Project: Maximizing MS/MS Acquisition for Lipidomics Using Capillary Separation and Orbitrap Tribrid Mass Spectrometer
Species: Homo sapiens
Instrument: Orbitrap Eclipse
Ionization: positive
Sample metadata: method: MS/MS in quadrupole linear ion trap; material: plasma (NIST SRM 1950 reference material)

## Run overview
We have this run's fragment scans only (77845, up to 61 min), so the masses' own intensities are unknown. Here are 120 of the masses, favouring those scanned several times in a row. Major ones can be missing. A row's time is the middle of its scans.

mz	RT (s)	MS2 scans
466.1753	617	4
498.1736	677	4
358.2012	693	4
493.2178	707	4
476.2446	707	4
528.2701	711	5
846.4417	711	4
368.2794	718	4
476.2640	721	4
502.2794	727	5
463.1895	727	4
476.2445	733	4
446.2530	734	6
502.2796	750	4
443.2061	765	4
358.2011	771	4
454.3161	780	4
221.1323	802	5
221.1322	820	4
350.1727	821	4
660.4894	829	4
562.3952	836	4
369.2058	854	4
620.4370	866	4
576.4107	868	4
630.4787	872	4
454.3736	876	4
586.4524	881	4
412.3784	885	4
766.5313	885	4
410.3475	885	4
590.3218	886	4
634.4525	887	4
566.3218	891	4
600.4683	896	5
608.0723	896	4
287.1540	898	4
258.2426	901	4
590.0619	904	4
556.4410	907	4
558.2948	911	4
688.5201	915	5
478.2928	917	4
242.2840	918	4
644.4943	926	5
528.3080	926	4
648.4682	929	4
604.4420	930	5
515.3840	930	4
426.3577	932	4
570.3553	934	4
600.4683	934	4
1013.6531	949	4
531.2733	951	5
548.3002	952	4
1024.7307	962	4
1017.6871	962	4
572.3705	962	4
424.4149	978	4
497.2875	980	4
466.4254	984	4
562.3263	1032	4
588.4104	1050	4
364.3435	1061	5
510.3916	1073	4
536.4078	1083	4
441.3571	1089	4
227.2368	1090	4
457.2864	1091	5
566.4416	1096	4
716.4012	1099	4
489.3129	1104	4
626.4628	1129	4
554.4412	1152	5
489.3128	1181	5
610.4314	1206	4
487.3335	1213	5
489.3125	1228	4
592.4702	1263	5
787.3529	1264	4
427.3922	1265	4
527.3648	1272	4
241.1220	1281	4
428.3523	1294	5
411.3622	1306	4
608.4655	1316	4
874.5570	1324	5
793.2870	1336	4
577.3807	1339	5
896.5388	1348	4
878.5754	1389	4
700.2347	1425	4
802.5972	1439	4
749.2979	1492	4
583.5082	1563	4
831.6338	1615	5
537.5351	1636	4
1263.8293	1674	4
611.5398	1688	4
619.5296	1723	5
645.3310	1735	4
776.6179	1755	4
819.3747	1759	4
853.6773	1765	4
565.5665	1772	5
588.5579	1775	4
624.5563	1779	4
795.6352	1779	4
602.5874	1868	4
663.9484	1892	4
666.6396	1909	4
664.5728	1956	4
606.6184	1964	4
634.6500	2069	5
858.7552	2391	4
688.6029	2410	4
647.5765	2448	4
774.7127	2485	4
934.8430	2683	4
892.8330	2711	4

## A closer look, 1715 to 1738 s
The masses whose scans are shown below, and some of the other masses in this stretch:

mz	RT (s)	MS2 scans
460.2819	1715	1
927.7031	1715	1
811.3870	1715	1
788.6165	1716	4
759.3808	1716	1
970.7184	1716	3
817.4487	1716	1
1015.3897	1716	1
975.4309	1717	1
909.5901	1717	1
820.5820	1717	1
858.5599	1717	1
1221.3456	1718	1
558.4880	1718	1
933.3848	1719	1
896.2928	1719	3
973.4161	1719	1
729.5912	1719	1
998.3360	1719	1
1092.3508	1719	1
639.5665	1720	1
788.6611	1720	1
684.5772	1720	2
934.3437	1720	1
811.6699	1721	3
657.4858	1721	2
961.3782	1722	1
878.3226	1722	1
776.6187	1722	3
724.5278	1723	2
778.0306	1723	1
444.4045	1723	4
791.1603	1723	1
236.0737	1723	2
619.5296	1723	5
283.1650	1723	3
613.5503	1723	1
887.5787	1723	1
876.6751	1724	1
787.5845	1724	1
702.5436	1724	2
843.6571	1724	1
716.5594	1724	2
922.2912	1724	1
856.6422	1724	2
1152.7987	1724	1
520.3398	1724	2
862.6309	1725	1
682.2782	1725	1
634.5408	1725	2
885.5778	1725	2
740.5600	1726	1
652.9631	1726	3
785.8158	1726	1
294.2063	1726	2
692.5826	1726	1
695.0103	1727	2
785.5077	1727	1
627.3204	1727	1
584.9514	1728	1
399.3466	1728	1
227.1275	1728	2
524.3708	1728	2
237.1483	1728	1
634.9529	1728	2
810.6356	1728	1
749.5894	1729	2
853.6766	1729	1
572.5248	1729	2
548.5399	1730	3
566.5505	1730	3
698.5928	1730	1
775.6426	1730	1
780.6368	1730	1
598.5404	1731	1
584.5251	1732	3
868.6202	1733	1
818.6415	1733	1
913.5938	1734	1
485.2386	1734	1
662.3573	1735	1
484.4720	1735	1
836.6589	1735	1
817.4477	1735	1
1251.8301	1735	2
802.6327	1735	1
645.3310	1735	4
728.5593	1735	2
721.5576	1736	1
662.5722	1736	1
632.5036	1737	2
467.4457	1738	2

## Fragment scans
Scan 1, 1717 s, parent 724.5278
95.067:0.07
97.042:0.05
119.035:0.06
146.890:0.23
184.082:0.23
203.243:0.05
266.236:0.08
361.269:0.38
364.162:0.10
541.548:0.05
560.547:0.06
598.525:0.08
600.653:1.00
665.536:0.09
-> Tentative composition C41H75NO7P+. Some main peaks are unassigned, so the spectrum may be mixed.

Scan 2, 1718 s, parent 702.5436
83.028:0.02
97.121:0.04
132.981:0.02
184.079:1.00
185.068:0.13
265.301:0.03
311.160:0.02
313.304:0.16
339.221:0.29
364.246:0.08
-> Tentative composition C39H77NO7P+. A better scan would help confirm this. Some main peaks are unassigned, so the spectrum may be mixed.

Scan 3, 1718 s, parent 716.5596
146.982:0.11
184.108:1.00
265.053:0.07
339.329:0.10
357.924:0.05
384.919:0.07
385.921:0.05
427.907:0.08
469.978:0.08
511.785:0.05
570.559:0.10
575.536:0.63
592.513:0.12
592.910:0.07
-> Tentative composition C40H79NO7P+. Class: Glycerophospholipids.
Annotated peaks: 575.536 C38H71O3+; 570.559 C39H72NO+

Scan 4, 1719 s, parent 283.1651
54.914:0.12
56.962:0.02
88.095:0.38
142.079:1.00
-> Tentative composition C14H23N2O4+. A better scan would help confirm this.

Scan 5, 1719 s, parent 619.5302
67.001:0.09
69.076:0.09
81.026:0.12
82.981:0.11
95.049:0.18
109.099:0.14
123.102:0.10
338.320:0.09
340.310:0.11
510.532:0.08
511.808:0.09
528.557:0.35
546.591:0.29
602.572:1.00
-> Tentative composition C39H71O5+. Another ion of the same compound would help confirm this. Some main peaks are unassigned, so the spectrum may be mixed.

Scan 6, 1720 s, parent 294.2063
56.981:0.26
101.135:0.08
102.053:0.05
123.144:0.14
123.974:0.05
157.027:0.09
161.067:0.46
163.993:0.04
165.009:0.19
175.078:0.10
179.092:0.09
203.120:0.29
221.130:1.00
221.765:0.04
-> Tentative composition C17H28NO3+. Some main peaks are unassigned, so the spectrum may be mixed.

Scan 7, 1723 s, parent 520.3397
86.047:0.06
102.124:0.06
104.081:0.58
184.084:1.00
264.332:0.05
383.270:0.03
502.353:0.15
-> The ion is C26H51NO7P+. A better scan would help confirm this. Some main peaks are unassigned, so the spectrum may be mixed.

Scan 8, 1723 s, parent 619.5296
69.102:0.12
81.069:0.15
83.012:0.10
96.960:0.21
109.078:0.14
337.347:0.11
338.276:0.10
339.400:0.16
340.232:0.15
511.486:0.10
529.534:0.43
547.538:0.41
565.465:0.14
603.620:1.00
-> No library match. Formula: undetermined.

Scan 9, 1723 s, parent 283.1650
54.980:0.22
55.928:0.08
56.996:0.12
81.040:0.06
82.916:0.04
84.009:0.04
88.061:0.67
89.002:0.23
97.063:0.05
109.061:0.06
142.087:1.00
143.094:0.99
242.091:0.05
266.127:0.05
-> Tentative composition C14H23N2O4+. A better scan would help confirm this.

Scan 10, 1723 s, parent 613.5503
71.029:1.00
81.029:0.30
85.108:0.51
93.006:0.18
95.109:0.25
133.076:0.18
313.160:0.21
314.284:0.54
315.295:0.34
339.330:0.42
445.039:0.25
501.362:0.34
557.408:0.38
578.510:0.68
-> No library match. Formula: undetermined. Mass differences fit H2O + NH3 to 578.510.

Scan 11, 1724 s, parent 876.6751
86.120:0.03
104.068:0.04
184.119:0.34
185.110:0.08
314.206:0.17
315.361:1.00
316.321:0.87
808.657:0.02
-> Tentative composition C52H93NO7P+. The selected precursor is its M+2 isotope peak.

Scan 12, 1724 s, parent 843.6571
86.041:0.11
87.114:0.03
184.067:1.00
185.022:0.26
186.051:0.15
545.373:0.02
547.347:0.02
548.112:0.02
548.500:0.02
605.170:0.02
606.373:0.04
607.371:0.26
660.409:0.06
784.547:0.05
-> Tentative composition C47H92N2O8P+. Some main peaks are unassigned, so the spectrum may be mixed.

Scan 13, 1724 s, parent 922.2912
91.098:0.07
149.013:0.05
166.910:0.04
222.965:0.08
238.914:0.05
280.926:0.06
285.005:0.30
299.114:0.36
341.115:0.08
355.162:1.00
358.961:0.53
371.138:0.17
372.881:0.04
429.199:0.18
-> Likely siloxane background ion. A better scan would help confirm this.

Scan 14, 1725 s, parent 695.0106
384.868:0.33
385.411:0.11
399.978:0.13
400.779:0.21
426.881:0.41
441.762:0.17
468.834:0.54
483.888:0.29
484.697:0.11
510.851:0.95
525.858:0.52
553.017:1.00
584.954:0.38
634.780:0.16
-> Likely inorganic or metal-containing ion.

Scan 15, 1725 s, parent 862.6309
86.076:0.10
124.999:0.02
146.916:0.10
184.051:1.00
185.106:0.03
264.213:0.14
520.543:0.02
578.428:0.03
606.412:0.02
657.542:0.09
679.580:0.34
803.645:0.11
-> Tentatively the lipid PC 42:6 (C50H88NO8P, [M+H]+). A better scan would help confirm this.
Annotated peaks: 679.580 C49H75O+; 657.542 C42H73O5+

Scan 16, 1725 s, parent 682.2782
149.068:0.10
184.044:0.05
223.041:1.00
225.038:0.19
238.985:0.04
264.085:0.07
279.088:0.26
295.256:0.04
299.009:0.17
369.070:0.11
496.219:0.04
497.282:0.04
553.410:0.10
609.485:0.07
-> Likely siloxane background ion. A better scan would help confirm this.

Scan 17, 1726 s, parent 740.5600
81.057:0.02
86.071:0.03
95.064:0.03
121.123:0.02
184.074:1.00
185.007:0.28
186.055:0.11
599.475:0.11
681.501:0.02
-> Level 3: PC O-34:4 | C42H78NO7P | [M+H]+.
Annotated peaks: 186.055 C11H8NO2+

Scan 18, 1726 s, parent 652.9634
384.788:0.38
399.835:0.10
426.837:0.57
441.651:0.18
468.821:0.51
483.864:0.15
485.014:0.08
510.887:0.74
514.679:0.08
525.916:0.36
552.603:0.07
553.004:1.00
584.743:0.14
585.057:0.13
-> Likely inorganic or metal-containing ion.

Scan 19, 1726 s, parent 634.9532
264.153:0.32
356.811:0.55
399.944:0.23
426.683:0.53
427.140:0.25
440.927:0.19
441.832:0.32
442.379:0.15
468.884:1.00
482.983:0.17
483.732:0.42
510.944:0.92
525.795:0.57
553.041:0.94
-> Likely inorganic or metal-containing ion.

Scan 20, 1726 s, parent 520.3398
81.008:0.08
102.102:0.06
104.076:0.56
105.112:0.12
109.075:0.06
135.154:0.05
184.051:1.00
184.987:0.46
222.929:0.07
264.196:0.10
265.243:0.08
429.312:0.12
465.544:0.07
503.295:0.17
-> Likely formula C26H50NO7P ([M+H]+, ion C26H51NO7P+). Class: Glycerophospholipids. A better scan would help confirm this.
Annotated peaks: 429.312 C24H46O4P+; 264.196 C16H26NO2+; 184.987 C6H4NO4P+•

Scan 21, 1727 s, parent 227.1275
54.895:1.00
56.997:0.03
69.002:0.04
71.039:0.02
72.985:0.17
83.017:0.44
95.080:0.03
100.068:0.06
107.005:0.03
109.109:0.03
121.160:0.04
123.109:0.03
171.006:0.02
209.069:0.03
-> The ion is C12H19O4+. A better scan would help confirm this. Some main peaks are unassigned, so the spectrum may be mixed.

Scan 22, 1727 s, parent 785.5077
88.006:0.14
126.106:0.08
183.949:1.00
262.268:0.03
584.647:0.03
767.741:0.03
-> Tentative composition C44H75NaO8P+. Another ion of the same compound would help confirm this. Some main peaks are unassigned, so the spectrum may be mixed.

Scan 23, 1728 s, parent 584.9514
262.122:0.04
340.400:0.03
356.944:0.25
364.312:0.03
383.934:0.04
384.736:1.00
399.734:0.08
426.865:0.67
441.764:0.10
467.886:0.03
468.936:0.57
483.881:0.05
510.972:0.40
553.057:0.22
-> Likely inorganic or metal-containing ion.

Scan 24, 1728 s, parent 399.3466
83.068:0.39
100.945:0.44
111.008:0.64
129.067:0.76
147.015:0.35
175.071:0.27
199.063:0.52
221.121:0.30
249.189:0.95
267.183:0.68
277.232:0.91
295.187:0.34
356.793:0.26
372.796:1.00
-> Tentative composition C24H47O4+. Some main peaks are unassigned, so the spectrum may be mixed.

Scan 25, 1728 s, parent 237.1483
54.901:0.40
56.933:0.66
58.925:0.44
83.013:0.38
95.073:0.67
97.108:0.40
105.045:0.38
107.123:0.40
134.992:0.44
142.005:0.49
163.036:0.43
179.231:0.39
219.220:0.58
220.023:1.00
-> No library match. Formula: undetermined.

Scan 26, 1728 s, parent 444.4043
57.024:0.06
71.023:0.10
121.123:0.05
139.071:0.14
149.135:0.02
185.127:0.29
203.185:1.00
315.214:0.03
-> The ion is C26H54NO4+. A better scan would help confirm this. Some main peaks are unassigned, so the spectrum may be mixed.

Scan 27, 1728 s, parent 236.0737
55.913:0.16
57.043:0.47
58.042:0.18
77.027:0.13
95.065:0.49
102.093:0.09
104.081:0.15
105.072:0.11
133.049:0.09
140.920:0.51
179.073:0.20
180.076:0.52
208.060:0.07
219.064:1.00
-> Tentative composition C12H14NO2S+. A better scan would help confirm this. Some main peaks are unassigned, so the spectrum may be mixed.

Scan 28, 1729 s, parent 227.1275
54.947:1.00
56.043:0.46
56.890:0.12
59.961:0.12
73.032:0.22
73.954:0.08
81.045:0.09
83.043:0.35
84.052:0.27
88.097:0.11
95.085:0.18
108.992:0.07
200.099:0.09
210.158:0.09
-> Tentative composition C12H19O4+. A better scan would help confirm this. Some main peaks are unassigned, so the spectrum may be mixed.

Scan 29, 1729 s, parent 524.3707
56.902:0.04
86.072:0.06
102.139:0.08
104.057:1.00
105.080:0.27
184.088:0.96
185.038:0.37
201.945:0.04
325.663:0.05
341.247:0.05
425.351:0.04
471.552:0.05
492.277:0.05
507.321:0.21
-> The ion is C26H55NO7P+. A better scan would help confirm this. Some main peaks are unassigned, so the spectrum may be mixed.

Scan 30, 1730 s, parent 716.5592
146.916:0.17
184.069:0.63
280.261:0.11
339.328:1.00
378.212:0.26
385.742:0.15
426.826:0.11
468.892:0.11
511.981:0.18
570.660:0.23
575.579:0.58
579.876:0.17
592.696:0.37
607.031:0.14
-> Tentative composition C40H79NO7P+.

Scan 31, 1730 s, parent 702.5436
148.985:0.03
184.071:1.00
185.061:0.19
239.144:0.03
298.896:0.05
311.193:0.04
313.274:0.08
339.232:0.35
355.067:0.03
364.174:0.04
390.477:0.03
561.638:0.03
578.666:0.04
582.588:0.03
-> Tentative composition C39H77NO7P+.

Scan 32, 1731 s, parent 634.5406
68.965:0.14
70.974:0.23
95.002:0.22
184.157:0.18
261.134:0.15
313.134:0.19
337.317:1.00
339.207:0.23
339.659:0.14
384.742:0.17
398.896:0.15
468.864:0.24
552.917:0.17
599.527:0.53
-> Tentative composition C39H72NO5+. Some main peaks are unassigned, so the spectrum may be mixed.

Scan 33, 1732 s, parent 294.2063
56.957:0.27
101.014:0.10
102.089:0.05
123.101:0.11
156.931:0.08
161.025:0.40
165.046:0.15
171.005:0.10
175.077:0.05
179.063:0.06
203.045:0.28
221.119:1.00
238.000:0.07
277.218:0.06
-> Tentative composition C17H28NO3+.

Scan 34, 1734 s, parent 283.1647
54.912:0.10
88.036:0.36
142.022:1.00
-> Tentative composition C14H23N2O4+. A better scan would help confirm this. Some main peaks are unassigned, so the spectrum may be mixed.

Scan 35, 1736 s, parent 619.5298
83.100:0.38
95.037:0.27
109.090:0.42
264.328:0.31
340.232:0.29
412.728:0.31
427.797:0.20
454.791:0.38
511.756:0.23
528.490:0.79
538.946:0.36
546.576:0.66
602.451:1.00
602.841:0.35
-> Tentative composition C39H71O5+. A better scan would help confirm this. Some main peaks are unassigned, so the spectrum may be mixed.

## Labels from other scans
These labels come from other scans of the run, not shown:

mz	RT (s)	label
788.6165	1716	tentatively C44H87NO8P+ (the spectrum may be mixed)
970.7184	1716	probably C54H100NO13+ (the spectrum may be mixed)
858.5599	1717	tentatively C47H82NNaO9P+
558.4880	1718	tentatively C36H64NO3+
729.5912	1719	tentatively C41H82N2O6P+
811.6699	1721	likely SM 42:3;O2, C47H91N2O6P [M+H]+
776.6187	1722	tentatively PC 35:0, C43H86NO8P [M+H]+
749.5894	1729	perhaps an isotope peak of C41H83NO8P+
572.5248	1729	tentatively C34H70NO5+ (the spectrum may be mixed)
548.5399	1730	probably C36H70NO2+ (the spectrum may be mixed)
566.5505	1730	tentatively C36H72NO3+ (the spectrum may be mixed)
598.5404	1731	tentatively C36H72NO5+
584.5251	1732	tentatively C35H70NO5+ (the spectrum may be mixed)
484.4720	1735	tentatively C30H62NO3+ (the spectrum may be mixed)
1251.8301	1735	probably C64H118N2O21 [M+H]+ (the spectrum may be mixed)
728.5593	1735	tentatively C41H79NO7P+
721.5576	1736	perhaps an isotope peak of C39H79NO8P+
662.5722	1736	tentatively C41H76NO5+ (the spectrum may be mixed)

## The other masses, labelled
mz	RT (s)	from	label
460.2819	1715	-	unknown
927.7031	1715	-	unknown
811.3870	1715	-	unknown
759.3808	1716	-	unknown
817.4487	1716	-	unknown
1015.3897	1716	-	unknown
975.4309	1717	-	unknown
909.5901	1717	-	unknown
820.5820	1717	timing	probably [M+2Na-H]+ of the molecule that gives 776.6187 (tentatively PC 35:0)
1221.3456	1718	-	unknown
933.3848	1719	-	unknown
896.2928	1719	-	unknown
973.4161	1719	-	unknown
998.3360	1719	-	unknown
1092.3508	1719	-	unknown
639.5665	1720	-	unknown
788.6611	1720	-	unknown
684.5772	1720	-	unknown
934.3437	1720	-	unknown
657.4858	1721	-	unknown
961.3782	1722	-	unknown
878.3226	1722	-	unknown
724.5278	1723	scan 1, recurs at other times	tentatively C41H75NO7P+ (the spectrum may be mixed) (perhaps background, or a peak's tail)
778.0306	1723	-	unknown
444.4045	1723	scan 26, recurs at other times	probably C26H54NO4+ (the spectrum may be mixed) (perhaps background, or a peak's tail)
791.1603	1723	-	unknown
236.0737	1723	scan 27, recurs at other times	tentatively C12H14NO2S+ (the spectrum may be mixed) (perhaps background, or a peak's tail)
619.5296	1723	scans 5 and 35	tentatively C39H71O5+ (the spectrum may be mixed)
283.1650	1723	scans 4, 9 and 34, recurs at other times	tentatively C14H23N2O4+ (perhaps background, or a peak's tail)
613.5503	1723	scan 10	unknown
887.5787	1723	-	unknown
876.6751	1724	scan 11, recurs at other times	perhaps an isotope peak of C52H93NO7P+ (perhaps background, or a peak's tail)
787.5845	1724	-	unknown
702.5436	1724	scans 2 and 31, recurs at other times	tentatively C39H77NO7P+ (the spectrum may be mixed) (perhaps background, or a peak's tail)
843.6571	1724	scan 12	tentatively C47H92N2O8P+ (the spectrum may be mixed)
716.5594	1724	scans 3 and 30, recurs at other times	tentatively C40H79NO7P+ (perhaps background, or a peak's tail)
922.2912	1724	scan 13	probably a siloxane background ion
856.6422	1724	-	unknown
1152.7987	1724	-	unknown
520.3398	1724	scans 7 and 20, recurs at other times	probably C26H50NO7P [M+H]+ (perhaps background, or a peak's tail)
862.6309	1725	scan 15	tentatively PC 42:6, C50H88NO8P [M+H]+
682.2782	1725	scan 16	probably a siloxane background ion
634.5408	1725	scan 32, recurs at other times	tentatively C39H72NO5+ (the spectrum may be mixed) (perhaps background, or a peak's tail)
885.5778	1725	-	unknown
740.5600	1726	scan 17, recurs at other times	PC O-34:4, C42H78NO7P [M+H]+ (perhaps background, or a peak's tail)
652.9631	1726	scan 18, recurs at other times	probably an inorganic or metal-containing ion (perhaps background, or a peak's tail)
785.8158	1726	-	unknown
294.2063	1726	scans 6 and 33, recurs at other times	tentatively C17H28NO3+ (the spectrum may be mixed) (perhaps background, or a peak's tail)
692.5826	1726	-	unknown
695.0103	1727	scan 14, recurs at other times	probably an inorganic or metal-containing ion (perhaps background, or a peak's tail)
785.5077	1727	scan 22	tentatively C44H75NaO8P+ (the spectrum may be mixed)
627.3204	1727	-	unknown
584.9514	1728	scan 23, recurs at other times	probably an inorganic or metal-containing ion (perhaps background, or a peak's tail)
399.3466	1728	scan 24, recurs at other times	tentatively C24H47O4+ (the spectrum may be mixed) (perhaps background, or a peak's tail)
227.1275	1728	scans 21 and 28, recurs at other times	probably C12H19O4+ (the spectrum may be mixed) (perhaps background, or a peak's tail)
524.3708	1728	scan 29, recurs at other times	probably C26H55NO7P+ (the spectrum may be mixed) (perhaps background, or a peak's tail)
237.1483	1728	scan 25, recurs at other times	unknown (perhaps background, or a peak's tail)
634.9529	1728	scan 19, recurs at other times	probably an inorganic or metal-containing ion (perhaps background, or a peak's tail)
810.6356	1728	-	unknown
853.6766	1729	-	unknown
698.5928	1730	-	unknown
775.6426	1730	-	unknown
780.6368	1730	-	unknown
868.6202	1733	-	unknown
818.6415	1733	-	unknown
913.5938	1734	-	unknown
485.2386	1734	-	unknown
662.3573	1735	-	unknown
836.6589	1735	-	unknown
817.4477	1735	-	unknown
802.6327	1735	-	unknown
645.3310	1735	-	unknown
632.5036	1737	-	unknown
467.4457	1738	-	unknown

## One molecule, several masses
- At 1722 s, 2 masses probably come from one molecule, tentatively PC 35:0 (C43H86NO8P): 776.6187 [M+H]+ and 820.5820 [M+2Na-H]+.